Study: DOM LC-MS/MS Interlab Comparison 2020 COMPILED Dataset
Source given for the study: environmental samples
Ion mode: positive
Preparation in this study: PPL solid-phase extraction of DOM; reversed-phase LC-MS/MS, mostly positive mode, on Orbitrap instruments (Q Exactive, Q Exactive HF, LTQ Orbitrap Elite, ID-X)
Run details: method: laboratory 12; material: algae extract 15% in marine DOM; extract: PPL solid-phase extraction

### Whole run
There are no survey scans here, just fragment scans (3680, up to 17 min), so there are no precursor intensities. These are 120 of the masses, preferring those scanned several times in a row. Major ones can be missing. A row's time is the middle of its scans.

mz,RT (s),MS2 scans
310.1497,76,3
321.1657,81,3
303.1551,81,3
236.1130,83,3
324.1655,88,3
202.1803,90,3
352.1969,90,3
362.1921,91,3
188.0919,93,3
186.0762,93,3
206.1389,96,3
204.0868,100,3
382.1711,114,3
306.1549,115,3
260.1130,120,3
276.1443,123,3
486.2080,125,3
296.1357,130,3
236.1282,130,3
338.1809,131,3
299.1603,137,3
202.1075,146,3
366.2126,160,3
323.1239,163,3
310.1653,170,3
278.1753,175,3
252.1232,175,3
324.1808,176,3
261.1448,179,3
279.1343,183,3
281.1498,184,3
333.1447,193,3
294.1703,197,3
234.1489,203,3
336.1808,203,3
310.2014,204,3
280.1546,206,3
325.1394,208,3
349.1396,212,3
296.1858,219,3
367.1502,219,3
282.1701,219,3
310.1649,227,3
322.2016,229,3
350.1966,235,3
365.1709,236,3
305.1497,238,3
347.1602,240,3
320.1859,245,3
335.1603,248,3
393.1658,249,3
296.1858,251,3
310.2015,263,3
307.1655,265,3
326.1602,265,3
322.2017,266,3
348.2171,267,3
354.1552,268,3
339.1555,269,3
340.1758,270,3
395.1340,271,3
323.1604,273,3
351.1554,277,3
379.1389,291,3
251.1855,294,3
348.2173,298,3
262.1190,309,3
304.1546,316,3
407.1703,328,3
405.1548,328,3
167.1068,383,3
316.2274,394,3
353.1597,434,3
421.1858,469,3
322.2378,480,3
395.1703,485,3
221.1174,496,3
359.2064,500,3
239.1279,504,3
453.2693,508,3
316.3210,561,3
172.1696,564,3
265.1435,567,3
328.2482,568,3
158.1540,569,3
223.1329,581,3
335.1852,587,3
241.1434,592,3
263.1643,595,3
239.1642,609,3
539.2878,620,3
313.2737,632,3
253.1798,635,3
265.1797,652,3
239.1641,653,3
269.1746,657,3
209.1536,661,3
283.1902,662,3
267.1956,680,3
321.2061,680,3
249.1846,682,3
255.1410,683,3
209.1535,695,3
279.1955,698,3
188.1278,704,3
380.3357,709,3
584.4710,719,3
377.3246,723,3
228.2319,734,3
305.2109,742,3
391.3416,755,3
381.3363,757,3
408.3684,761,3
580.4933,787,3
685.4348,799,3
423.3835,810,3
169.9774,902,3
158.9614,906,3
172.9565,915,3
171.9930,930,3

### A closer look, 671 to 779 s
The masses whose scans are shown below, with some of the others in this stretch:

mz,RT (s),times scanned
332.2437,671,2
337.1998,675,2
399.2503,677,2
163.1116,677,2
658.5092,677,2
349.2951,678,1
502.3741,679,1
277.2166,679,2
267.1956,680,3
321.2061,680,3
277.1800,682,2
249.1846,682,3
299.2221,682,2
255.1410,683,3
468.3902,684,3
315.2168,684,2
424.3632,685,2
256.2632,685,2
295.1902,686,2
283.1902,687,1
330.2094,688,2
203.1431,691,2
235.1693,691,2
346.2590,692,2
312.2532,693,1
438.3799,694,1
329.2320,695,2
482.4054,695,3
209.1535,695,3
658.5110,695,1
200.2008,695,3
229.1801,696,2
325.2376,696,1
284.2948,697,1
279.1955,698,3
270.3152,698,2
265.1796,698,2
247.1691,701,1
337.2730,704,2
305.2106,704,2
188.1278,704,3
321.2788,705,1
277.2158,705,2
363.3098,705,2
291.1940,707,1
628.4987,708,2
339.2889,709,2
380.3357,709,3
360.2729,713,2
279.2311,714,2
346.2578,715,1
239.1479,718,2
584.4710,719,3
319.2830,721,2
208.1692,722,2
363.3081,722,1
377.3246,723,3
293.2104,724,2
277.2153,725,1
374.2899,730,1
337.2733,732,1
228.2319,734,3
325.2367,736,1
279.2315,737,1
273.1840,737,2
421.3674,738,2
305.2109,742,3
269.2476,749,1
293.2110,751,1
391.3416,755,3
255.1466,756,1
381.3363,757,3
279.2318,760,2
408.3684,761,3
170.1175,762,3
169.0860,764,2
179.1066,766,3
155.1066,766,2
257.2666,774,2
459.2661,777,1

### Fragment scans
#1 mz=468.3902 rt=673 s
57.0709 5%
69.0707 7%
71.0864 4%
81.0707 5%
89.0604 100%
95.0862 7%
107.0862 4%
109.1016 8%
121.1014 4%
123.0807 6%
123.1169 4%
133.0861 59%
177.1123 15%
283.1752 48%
Ion C24H54NO7+, likely [M+NH4]+ of C24H50O7; structure open. Class: Organooxygen compounds.
Ranked candidates for C24H50O7 [M+NH4]+: Hexaethylene glycol monododecyl ether, CCCCCCCCCCCCOCCOCCOCCOCCOCCOCCO (38%) | CCCCCCCCCCC(C)OCCOCCOCCOCCOCCOCCO (in silico) (5%) | something else (57%)
Assigned peaks: 57.0709: C4H9+ | 69.0707: C5H9+ | 71.0864: C5H11+ | 81.0707: C6H9+ | 95.0862: C7H11+ | 107.0862: C8H11+ | 109.1016: C8H13+ | 283.1752: C12H27O7+

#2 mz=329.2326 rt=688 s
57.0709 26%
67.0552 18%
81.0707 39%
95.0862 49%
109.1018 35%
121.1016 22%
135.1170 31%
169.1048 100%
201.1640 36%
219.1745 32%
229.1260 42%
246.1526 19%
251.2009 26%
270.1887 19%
Ion C18H33O5+, likely [M+H]+ of C18H32O5; structure open. This scan alone may not settle the call.
Assigned peaks: 57.0709: C4H9+ | 67.0552: C5H7+ | 81.0707: C6H9+ | 95.0862: C7H11+ | 109.1018: C8H13+ | 135.1170: C10H15+ | 201.1640: C15H21+ | 219.1745: C15H23O+ | 251.2009: C16H27O2+ loss of C2H6O3

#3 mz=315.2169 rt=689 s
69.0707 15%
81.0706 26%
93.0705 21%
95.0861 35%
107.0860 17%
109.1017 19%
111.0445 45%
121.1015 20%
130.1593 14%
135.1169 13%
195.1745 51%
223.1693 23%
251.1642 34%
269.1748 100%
Ion C17H31O5+, likely [M+H]+ of C17H30O5; structure open.
Assigned peaks: 69.0707: C5H9+ | 81.0706: C6H9+ | 93.0705: C7H9+ | 95.0861: C7H11+ | 107.0860: C8H11+ | 109.1017: C8H13+ | 111.0445: C6H7O2+ | 135.1169: C10H15+ | 195.1745: C13H23O+ | 223.1693: C14H23O2+ loss of C3H8O3 | 251.1642: C15H23O3+ | 269.1748: C15H25O4+ loss of C2H6O

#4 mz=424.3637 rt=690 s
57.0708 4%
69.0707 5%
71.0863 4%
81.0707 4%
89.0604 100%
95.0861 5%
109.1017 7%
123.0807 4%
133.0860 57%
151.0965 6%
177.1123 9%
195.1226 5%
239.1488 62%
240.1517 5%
Likely Laureth-5, CCCCCCCCCCCCOCCOCCOCCOCCOCCO or a close isomer (C22H46O6, [M+NH4]+). Class: Organooxygen compounds.
Assigned peaks: 57.0708: C4H9+ | 69.0707: C5H9+ | 71.0863: C5H11+ | 95.0861: C7H11+ | 109.1017: C8H13+ | 151.0965: C6H15O4+ | 195.1226: C8H19O5+ | 239.1488: C10H23O6+

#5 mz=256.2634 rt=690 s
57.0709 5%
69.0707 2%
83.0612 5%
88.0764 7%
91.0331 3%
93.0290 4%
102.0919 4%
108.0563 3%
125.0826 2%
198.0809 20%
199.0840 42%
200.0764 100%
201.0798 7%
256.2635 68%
Best ion formula, uncertain: C16H34NO+. This scan alone may not settle the call. Much of the strong signal is not assigned to this ion.

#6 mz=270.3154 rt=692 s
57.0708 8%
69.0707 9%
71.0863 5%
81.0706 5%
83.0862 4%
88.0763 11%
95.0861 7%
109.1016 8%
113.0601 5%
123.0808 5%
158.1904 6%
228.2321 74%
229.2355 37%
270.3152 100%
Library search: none. Formula: undetermined. Low-mass fragments fit 158.1904 C10H24N+, 71.0863 C5H11+.

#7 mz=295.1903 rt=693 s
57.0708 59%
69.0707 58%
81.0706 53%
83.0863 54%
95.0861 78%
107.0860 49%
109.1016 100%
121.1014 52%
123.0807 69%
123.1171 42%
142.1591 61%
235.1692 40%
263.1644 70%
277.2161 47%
Ion C17H27O4+, likely [M+H]+ of C17H26O4; structure open.
Assigned peaks: 57.0708: C4H9+ | 69.0707: C5H9+ | 81.0706: C6H9+ | 83.0863: C6H11+ | 95.0861: C7H11+ | 107.0860: C8H11+ | 109.1016: C8H13+ | 123.1171: C9H15+ | 235.1692: C15H23O2+ loss of C2H4O2 | 263.1644: C16H23O3+ loss of CH4O

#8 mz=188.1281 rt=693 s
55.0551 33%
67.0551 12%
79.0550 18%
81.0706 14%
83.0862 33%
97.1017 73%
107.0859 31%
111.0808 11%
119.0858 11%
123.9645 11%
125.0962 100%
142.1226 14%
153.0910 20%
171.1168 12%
Ion C9H18NO3+, likely [M+NH4]+ of C9H14O3; structure open.
Assigned peaks: 55.0551: C4H7+ | 67.0551: C5H7+ | 79.0550: C6H7+ | 81.0706: C6H9+ | 83.0862: C6H11+ | 97.1017: C7H13+ loss of C2H5NO3 | 107.0859: C8H11+ | 111.0808: C7H11O+ loss of C2H7NO2 | 125.0962: C8H13O+ loss of CH5NO2 | 153.0910: C9H13O2+ loss of H2O + NH3

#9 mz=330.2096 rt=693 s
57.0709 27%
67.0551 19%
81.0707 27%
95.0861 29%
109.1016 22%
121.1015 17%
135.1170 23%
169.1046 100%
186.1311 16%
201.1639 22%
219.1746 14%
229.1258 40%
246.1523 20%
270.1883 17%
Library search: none. Candidate ion formulas, none certain: C17H32NO3S+ 0.78. Top candidate: [M+H]+ of C17H31NO3S. Assuming C17H32NO3S+: fragment formulas: 246.1523 C12H24NO2S+, 229.1258 C12H21O2S+, 219.1746 C15H23O+, 201.1639 C15H21+, 186.1311 C10H20NS+, 169.1046 C10H17S+, 135.1170 C10H15+, 109.1016 C8H13+, 95.0861 C7H11+, 81.0707 C6H9+, 67.0551 C5H7+, 57.0709 C4H9+. Mass differences fit C2H4O2 to 270.1883.

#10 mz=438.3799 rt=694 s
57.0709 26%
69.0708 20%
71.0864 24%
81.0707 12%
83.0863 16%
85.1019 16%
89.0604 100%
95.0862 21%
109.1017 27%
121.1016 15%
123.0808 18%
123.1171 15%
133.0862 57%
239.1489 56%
Ion C23H52NO6+, likely [M+NH4]+ of C23H48O6; structure open. Class: Organooxygen compounds. This scan alone may not settle the call.
Ranked candidates for C23H48O6 [M+NH4]+: 2-[2-[2-[2-(2-tridecoxyethoxy)ethoxy]ethoxy]ethoxy]ethanol, CCCCCCCCCCCCCOCCOCCOCCOCCOCCO (17%) | CCCCCCCCCCCC(C)OCCOCCOCCOCCOCCO (in silico) (4%) | something else (79%)
Assigned peaks: 57.0709: C4H9+ | 69.0708: C5H9+ | 71.0864: C5H11+ | 81.0707: C6H9+ | 83.0863: C6H11+ | 85.1019: C6H13+ | 95.0862: C7H11+ | 109.1017: C8H13+ | 123.1171: C9H15+ | 239.1489: C10H23O6+

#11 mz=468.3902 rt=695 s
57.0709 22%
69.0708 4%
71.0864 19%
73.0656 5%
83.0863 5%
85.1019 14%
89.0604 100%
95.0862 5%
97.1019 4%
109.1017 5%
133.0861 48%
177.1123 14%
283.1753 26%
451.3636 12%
Tentatively Hexaethylene glycol monododecyl ether, CCCCCCCCCCCCOCCOCCOCCOCCOCCOCCO or a related isomer (C24H50O7, [M+NH4]+). Class: Organooxygen compounds.
Assigned peaks: 57.0709: C4H9+ | 69.0708: C5H9+ | 71.0864: C5H11+ | 73.0656: C4H9O+ | 83.0863: C6H11+ | 85.1019: C6H13+ | 95.0862: C7H11+ | 109.1017: C8H13+ | 283.1753: C12H27O7+ | 451.3636: C24H51O7+ loss of NH3

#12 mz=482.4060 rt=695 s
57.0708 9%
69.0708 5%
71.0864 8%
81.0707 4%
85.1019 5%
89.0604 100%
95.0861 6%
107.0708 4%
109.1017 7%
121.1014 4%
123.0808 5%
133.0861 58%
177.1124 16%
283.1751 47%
Ion C25H56NO7+, likely [M+NH4]+ of C25H52O7; structure open. Class: Organooxygen compounds.
Ranked candidates for C25H52O7 [M+NH4]+: CCCCCCCCCCCCCOCCOCCOCCOCCOCCOCCO (28%) | CCCCCCCCCCCC(C)OCCOCCOCCOCCOCCOCCO (in silico) (6%) | something else (66%)
Assigned peaks: 57.0708: C4H9+ | 69.0708: C5H9+ | 71.0864: C5H11+ | 81.0707: C6H9+ | 85.1019: C6H13+ | 95.0861: C7H11+ | 107.0708: C4H11O3+ | 109.1017: C8H13+ | 283.1751: C12H27O7+

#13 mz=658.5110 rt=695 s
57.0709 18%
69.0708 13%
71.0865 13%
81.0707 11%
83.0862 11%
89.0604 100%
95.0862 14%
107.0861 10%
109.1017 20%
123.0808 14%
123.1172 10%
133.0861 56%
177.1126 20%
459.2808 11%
Tentatively C13-Alcohol-10-ethoxylate, CCCCCCCCCCCCCOCCOCCOCCOCCOCCOCCOCCOCCOCCOCCO or a related isomer (C33H68O11, [M+NH4]+). Class: Organooxygen compounds.
Ranked candidates for C33H68O11 [M+NH4]+: C13-Alcohol-10-ethoxylate, CCCCCCCCCCCCCOCCOCCOCCOCCOCCOCCOCCOCCOCCOCCO (38%) | CCCCCCCCCCCCOCCOCCOCCOCCOCCOCCOCCOCCOCCOCCCO (4%) | CC(C)CCCCCCCCCCOCCOCCOCCOCCOCCOCCOCCOCCOCCOCCO (4%) | CCCCCCCCCCCCOCCOCCCOCCOCCOCCOCCOCCOCCOCCOCCO (3%) | something else (51%)
Assigned peaks: 57.0709: C4H9+ | 69.0708: C5H9+ | 71.0865: C5H11+ | 81.0707: C6H9+ | 83.0862: C6H11+ | 89.0604: C4H9O2+ | 95.0862: C7H11+ | 107.0861: C8H11+ | 109.1017: C8H13+ | 123.1172: C9H15+ | 177.1126: C8H17O4+ | 459.2808: C20H43O11+

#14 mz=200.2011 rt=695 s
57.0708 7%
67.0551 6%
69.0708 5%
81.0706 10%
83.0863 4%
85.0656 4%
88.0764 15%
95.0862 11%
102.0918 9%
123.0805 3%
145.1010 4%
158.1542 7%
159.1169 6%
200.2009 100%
Ion C12H26NO+, likely [M+H]+ of C12H25NO; structure open.
Assigned peaks: 57.0708: C4H9+ | 67.0551: C5H7+ | 69.0708: C5H9+ | 81.0706: C6H9+ | 83.0863: C6H11+ | 85.0656: C5H9O+ | 88.0764: C4H10NO+ | 95.0862: C7H11+ | 102.0918: C5H12NO+ loss of C7H14 | 158.1542: C9H20NO+ loss of C3H6 | 200.2009: C12H26NO+ (precursor)

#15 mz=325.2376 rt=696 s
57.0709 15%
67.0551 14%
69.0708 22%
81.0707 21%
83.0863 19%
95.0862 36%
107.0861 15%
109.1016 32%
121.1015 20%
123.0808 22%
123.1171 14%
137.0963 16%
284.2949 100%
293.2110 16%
Best ion formula, uncertain: C19H33O4+.
Assigned peaks: 57.0709: C4H9+ | 67.0551: C5H7+ | 69.0708: C5H9+ | 81.0707: C6H9+ | 83.0863: C6H11+ | 95.0862: C7H11+ | 107.0861: C8H11+ | 109.1016: C8H13+ | 123.1171: C9H15+ | 137.0963: C9H13O+ | 293.2110: C18H29O3+ loss of CH4O

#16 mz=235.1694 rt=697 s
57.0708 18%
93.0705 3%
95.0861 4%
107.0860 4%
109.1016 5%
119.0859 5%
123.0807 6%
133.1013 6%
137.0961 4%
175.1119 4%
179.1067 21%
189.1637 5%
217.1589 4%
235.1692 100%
Ion C15H23O2+, likely [M+H]+ of C15H22O2; structure open.
Assigned peaks: 57.0708: C4H9+ | 93.0705: C7H9+ | 95.0861: C7H11+ | 107.0860: C8H11+ | 109.1016: C8H13+ | 119.0859: C9H11+ | 137.0961: C9H13O+ loss of C6H10O | 175.1119: C12H15O+ loss of C3H8O | 179.1067: C11H15O2+ loss of C4H8 | 189.1637: C14H21+ loss of CH2O2 | 217.1589: C15H21O+ loss of H2O | 235.1692: C15H23O2+ (precursor)

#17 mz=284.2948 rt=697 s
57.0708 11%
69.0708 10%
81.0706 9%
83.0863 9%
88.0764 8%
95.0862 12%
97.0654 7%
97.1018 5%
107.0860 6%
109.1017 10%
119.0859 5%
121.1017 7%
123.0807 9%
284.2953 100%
Ion C18H38NO+, likely [M+H]+ of C18H37NO; structure open.
Assigned peaks: 57.0708: C4H9+ | 69.0708: C5H9+ | 81.0706: C6H9+ | 83.0863: C6H11+ | 88.0764: C4H10NO+ | 95.0862: C7H11+ | 97.0654: C6H9O+ | 97.1018: C7H13+ | 107.0860: C8H11+ | 109.1017: C8H13+ | 284.2953: C18H38NO+ (precursor)

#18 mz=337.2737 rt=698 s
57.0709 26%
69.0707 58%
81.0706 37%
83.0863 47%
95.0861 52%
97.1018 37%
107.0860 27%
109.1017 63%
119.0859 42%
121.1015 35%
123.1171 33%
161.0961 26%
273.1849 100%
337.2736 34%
Best ion formula, uncertain: C21H37O3+.
Assigned peaks: 57.0709: C4H9+ | 69.0707: C5H9+ | 81.0706: C6H9+ | 83.0863: C6H11+ | 95.0861: C7H11+ | 97.1018: C7H13+ | 107.0860: C8H11+ | 109.1017: C8H13+ | 119.0859: C9H11+ | 123.1171: C9H15+ | 161.0961: C11H13O+ | 337.2736: C21H37O3+ (precursor)

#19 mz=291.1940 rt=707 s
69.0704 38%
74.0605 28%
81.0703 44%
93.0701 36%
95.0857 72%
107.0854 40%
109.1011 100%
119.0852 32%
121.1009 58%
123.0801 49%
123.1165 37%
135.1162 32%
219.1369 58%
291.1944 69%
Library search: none. Formula: undetermined. Low-mass fragments fit 109.1011 C8H13+, 107.0854 C8H11+, 95.0857 C7H11+, 93.0701 C7H9+, 81.0703 C6H9+, 74.0605 C3H8NO+, 69.0704 C5H9+.

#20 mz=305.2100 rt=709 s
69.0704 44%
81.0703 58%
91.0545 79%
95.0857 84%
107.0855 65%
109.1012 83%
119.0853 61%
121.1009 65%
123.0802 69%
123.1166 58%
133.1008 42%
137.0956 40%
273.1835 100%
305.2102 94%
Composition C19H29O3+; not identified further.
Assigned peaks: 69.0704: C5H9+ | 81.0703: C6H9+ | 91.0545: C7H7+ | 95.0857: C7H11+ | 107.0855: C8H11+ | 109.1012: C8H13+ | 119.0853: C9H11+ | 123.1166: C9H15+ | 137.0956: C9H13O+ | 305.2102: C19H29O3+ (precursor)

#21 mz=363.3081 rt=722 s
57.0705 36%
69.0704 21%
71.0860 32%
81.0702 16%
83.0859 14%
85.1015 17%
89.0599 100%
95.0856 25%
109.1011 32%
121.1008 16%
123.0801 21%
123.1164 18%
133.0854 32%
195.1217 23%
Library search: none. Formula: undetermined. Low-mass fragments fit 109.1011 C8H13+, 95.0856 C7H11+, 89.0599 C4H9O2+, 85.1015 C6H13+, 83.0859 C6H11+, 81.0702 C6H9+, 71.0860 C5H11+, 69.0704 C5H9+, 57.0705 C4H9+.

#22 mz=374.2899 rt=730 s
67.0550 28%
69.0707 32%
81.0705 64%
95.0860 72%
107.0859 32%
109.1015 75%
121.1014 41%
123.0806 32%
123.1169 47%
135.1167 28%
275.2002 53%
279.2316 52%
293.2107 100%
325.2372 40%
Ion C20H40NO5+, likely [M+NH4]+ of C20H36O5; structure open.
Assigned peaks: 67.0550: C5H7+ | 69.0707: C5H9+ | 81.0705: C6H9+ | 95.0860: C7H11+ | 107.0859: C8H11+ | 109.1015: C8H13+ | 123.1169: C9H15+ | 135.1167: C10H15+ | 325.2372: C19H33O4+

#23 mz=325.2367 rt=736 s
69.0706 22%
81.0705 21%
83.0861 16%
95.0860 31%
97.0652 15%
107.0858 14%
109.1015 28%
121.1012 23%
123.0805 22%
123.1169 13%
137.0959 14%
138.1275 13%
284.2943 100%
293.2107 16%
Best ion formula, uncertain: C19H33O4+.
Assigned peaks: 69.0706: C5H9+ | 81.0705: C6H9+ | 83.0861: C6H11+ | 95.0860: C7H11+ | 97.0652: C6H9O+ | 107.0858: C8H11+ | 109.1015: C8H13+ | 123.1169: C9H15+ | 137.0959: C9H13O+

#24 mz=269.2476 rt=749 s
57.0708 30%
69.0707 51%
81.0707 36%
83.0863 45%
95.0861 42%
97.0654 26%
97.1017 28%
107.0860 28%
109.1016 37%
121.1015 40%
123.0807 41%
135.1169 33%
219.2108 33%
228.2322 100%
Composition C17H33O2+; not identified further.
Assigned peaks: 57.0708: C4H9+ | 69.0707: C5H9+ | 81.0707: C6H9+ | 83.0863: C6H11+ | 95.0861: C7H11+ | 97.0654: C6H9O+ | 97.1017: C7H13+ | 107.0860: C8H11+ | 109.1016: C8H13+ | 135.1169: C10H15+ | 219.2108: C16H27+

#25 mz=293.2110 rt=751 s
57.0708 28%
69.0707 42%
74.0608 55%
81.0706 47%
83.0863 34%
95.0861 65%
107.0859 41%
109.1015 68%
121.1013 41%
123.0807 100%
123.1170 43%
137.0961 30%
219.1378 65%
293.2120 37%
Best ion formula, uncertain: C18H29O3+.
Assigned peaks: 57.0708: C4H9+ | 69.0707: C5H9+ | 81.0706: C6H9+ | 83.0863: C6H11+ | 95.0861: C7H11+ | 107.0859: C8H11+ | 109.1015: C8H13+ | 123.1170: C9H15+ | 137.0961: C9H13O+ | 219.1378: C14H19O2+ loss of C4H10O | 293.2120: C18H29O3+ (precursor)

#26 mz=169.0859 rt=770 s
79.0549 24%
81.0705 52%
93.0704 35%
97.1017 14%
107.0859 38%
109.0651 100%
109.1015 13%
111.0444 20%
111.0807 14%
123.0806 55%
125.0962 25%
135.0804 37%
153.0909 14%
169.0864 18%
Composition C9H13O3+; not identified further.
Assigned peaks: 79.0549: C6H7+ loss of C3H6O3 | 81.0705: C6H9+ loss of C3H4O3 | 93.0704: C7H9+ loss of C2H4O3 | 97.1017: C7H13+ loss of C2O3 | 107.0859: C8H11+ loss of CH2O3 | 109.0651: C7H9O+ loss of C2H4O2 | 111.0444: C6H7O2+ loss of C3H6O | 111.0807: C7H11O+ loss of C2H2O2 | 125.0962: C8H13O+ loss of CO2 | 169.0864: C9H13O3+ (precursor)

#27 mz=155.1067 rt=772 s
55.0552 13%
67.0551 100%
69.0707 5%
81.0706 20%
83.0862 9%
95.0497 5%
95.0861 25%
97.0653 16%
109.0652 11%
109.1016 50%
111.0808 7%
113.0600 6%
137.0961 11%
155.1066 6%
Ion C9H15O2+, likely [M+H]+ of C9H14O2; structure open.
Assigned peaks: 55.0552: C4H7+ | 67.0551: C5H7+ loss of C4H8O2 | 69.0707: C5H9+ loss of C4H6O2 | 81.0706: C6H9+ loss of C3H6O2 | 83.0862: C6H11+ loss of C3H4O2 | 95.0497: C6H7O+ loss of C3H8O | 95.0861: C7H11+ loss of C2H4O2 | 97.0653: C6H9O+ loss of C3H6O | 109.0652: C7H9O+ loss of C2H6O | 109.1016: C8H13+ loss of CH2O2 | 111.0808: C7H11O+ loss of C2H4O | 113.0600: C6H9O2+ loss of C3H6 | 137.0961: C9H13O+ loss of H2O | 155.1066: C9H15O2+ (precursor)

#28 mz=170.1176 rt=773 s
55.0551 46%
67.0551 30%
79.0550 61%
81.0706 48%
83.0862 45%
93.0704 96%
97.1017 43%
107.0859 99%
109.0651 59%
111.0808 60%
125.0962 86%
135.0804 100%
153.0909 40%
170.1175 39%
Composition C9H16NO2+; not identified further.
Assigned peaks: 55.0551: C4H7+ | 67.0551: C5H7+ | 79.0550: C6H7+ loss of C3H9NO2 | 81.0706: C6H9+ loss of C3H7NO2 | 83.0862: C6H11+ loss of C3H5NO2 | 93.0704: C7H9+ loss of C2H7NO2 | 97.1017: C7H13+ loss of C2H3NO2 | 107.0859: C8H11+ loss of CH5NO2 | 109.0651: C7H9O+ loss of C2H7NO | 111.0808: C7H11O+ loss of C2H5NO | 125.0962: C8H13O+ loss of CH3NO | 135.0804: C9H11O+ loss of H2O + NH3 | 153.0909: C9H13O2+ loss of NH3 | 170.1175: C9H16NO2+ (precursor)

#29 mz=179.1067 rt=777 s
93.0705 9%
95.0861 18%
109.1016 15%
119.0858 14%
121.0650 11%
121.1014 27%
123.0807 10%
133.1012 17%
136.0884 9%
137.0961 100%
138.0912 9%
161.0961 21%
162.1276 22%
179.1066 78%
Composition C11H15O2+; not identified further. Class: Organooxygen compounds.
Assigned peaks: 93.0705: C7H9+ loss of C4H6O2 | 95.0861: C7H11+ loss of C4H4O2 | 109.1016: C8H13+ loss of C3H2O2 | 119.0858: C9H11+ loss of C2H4O2 | 121.0650: C8H9O+ loss of C3H6O | 137.0961: C9H13O+ loss of C2H2O | 161.0961: C11H13O+ loss of H2O | 179.1066: C11H15O2+ (precursor)

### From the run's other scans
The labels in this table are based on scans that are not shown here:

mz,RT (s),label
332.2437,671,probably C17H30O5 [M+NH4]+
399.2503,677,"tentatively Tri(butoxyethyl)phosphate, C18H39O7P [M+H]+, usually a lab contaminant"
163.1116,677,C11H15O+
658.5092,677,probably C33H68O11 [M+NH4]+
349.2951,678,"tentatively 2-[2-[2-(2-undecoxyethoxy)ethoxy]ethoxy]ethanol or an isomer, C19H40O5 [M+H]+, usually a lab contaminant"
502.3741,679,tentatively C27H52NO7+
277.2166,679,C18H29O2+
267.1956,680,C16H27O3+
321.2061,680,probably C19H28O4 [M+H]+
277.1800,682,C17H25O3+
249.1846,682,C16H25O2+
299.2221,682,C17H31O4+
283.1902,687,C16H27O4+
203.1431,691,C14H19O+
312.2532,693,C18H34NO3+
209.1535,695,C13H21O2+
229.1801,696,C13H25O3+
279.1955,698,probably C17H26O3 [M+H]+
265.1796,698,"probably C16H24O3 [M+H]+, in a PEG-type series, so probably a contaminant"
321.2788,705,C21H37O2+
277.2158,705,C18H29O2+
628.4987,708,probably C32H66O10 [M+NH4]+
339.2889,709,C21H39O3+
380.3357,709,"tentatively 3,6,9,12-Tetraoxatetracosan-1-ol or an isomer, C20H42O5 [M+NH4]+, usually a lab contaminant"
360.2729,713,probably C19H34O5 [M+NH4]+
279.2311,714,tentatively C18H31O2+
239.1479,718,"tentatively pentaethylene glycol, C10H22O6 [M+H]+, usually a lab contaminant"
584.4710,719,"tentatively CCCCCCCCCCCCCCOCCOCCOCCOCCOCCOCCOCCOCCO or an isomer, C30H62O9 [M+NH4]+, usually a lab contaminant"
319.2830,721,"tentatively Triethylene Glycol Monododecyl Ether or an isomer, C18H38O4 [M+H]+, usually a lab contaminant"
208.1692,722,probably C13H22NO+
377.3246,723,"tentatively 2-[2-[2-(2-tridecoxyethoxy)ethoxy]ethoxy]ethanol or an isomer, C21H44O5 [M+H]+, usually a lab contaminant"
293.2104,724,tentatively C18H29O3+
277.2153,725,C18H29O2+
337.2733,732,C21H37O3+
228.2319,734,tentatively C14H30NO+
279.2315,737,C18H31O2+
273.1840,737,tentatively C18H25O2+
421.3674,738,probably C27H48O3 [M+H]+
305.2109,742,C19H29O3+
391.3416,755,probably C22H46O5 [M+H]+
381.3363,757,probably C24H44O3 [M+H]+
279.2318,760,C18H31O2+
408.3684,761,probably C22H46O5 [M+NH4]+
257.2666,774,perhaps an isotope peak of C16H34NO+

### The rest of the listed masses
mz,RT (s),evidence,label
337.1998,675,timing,probably [M+Na]+ of the molecule that gives 332.2437 (C17H30O5)
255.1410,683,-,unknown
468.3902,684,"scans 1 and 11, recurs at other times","tentatively Hexaethylene glycol monododecyl ether or an isomer, C24H50O7 [M+NH4]+, usually a lab contaminant (perhaps background, or a peak's tail)"
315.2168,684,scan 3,probably C17H30O5 [M+H]+
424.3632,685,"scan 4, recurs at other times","likely Laureth-5 or an isomer, C22H46O6 [M+NH4]+, usually a lab contaminant (perhaps background, or a peak's tail)"
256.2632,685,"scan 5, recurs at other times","tentatively C16H34NO+ (the spectrum may be mixed) (perhaps background, or a peak's tail)"
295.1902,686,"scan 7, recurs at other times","probably C17H26O4 [M+H]+ (perhaps background, or a peak's tail)"
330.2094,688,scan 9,unknown
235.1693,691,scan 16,probably C15H22O2 [M+H]+
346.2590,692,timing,probably [M+NH4]+ of the molecule that gives 329.2320 (C18H32O5)
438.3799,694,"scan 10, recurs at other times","probably C23H48O6 [M+NH4]+ (perhaps background, or a peak's tail)"
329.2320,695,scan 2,probably C18H32O5 [M+H]+
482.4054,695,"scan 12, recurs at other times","probably C25H52O7 [M+NH4]+ (perhaps background, or a peak's tail)"
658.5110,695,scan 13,"tentatively C13-Alcohol-10-ethoxylate or an isomer, C33H68O11 [M+NH4]+, usually a lab contaminant"
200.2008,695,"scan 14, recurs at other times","probably C12H25NO [M+H]+ (perhaps background, or a peak's tail)"
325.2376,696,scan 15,tentatively C19H33O4+
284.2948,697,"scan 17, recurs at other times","probably C18H37NO [M+H]+ (perhaps background, or a peak's tail)"
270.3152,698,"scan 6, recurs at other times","unknown (perhaps background, or a peak's tail)"
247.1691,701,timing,"probably [M+H-H2O]+ of the molecule that gives 265.1796 (C16H24O3), in a PEG-type series, so probably a contaminant"
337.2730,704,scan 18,tentatively C21H37O3+
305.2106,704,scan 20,C19H29O3+
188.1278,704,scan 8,probably C9H14O3 [M+NH4]+
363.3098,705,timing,"probably [M+H]+ of the molecule that gives 380.3357 (tentatively 3,6,9,12-Tetraoxatetracosan-1-ol or an isomer), usually a lab contaminant"
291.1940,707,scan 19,unknown
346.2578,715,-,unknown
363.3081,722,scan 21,unknown
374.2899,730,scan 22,probably C20H36O5 [M+NH4]+
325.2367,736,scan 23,tentatively C19H33O4+
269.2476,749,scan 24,C17H33O2+
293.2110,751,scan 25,tentatively C18H29O3+
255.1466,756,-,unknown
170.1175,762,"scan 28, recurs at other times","C9H16NO2+ (perhaps background, or a peak's tail)"
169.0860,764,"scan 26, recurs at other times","C9H13O3+ (perhaps background, or a peak's tail)"
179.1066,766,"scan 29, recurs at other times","C11H15O2+ (perhaps background, or a peak's tail)"
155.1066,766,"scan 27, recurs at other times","probably C9H14O2 [M+H]+ (perhaps background, or a peak's tail)"
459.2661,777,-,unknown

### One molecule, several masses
- At 671 s, 2 masses probably come from one molecule, C17H30O5: 332.2437 [M+NH4]+ and 337.1998 [M+Na]+.
- At 695 s, 2 masses probably come from one molecule, C18H32O5: 329.2320 [M+H]+ and 346.2590 [M+NH4]+.
- At 698 s, 2 masses probably come from one molecule, C16H24O3, in a PEG-type series, so probably a contaminant: 265.1796 [M+H]+ and 247.1691 [M+H-H2O]+.
- At 709 s, 2 masses probably come from one molecule, tentatively 3,6,9,12-Tetraoxatetracosan-1-ol or an isomer (C20H42O5), usually a lab contaminant: 380.3357 [M+NH4]+ and 363.3098 [M+H]+.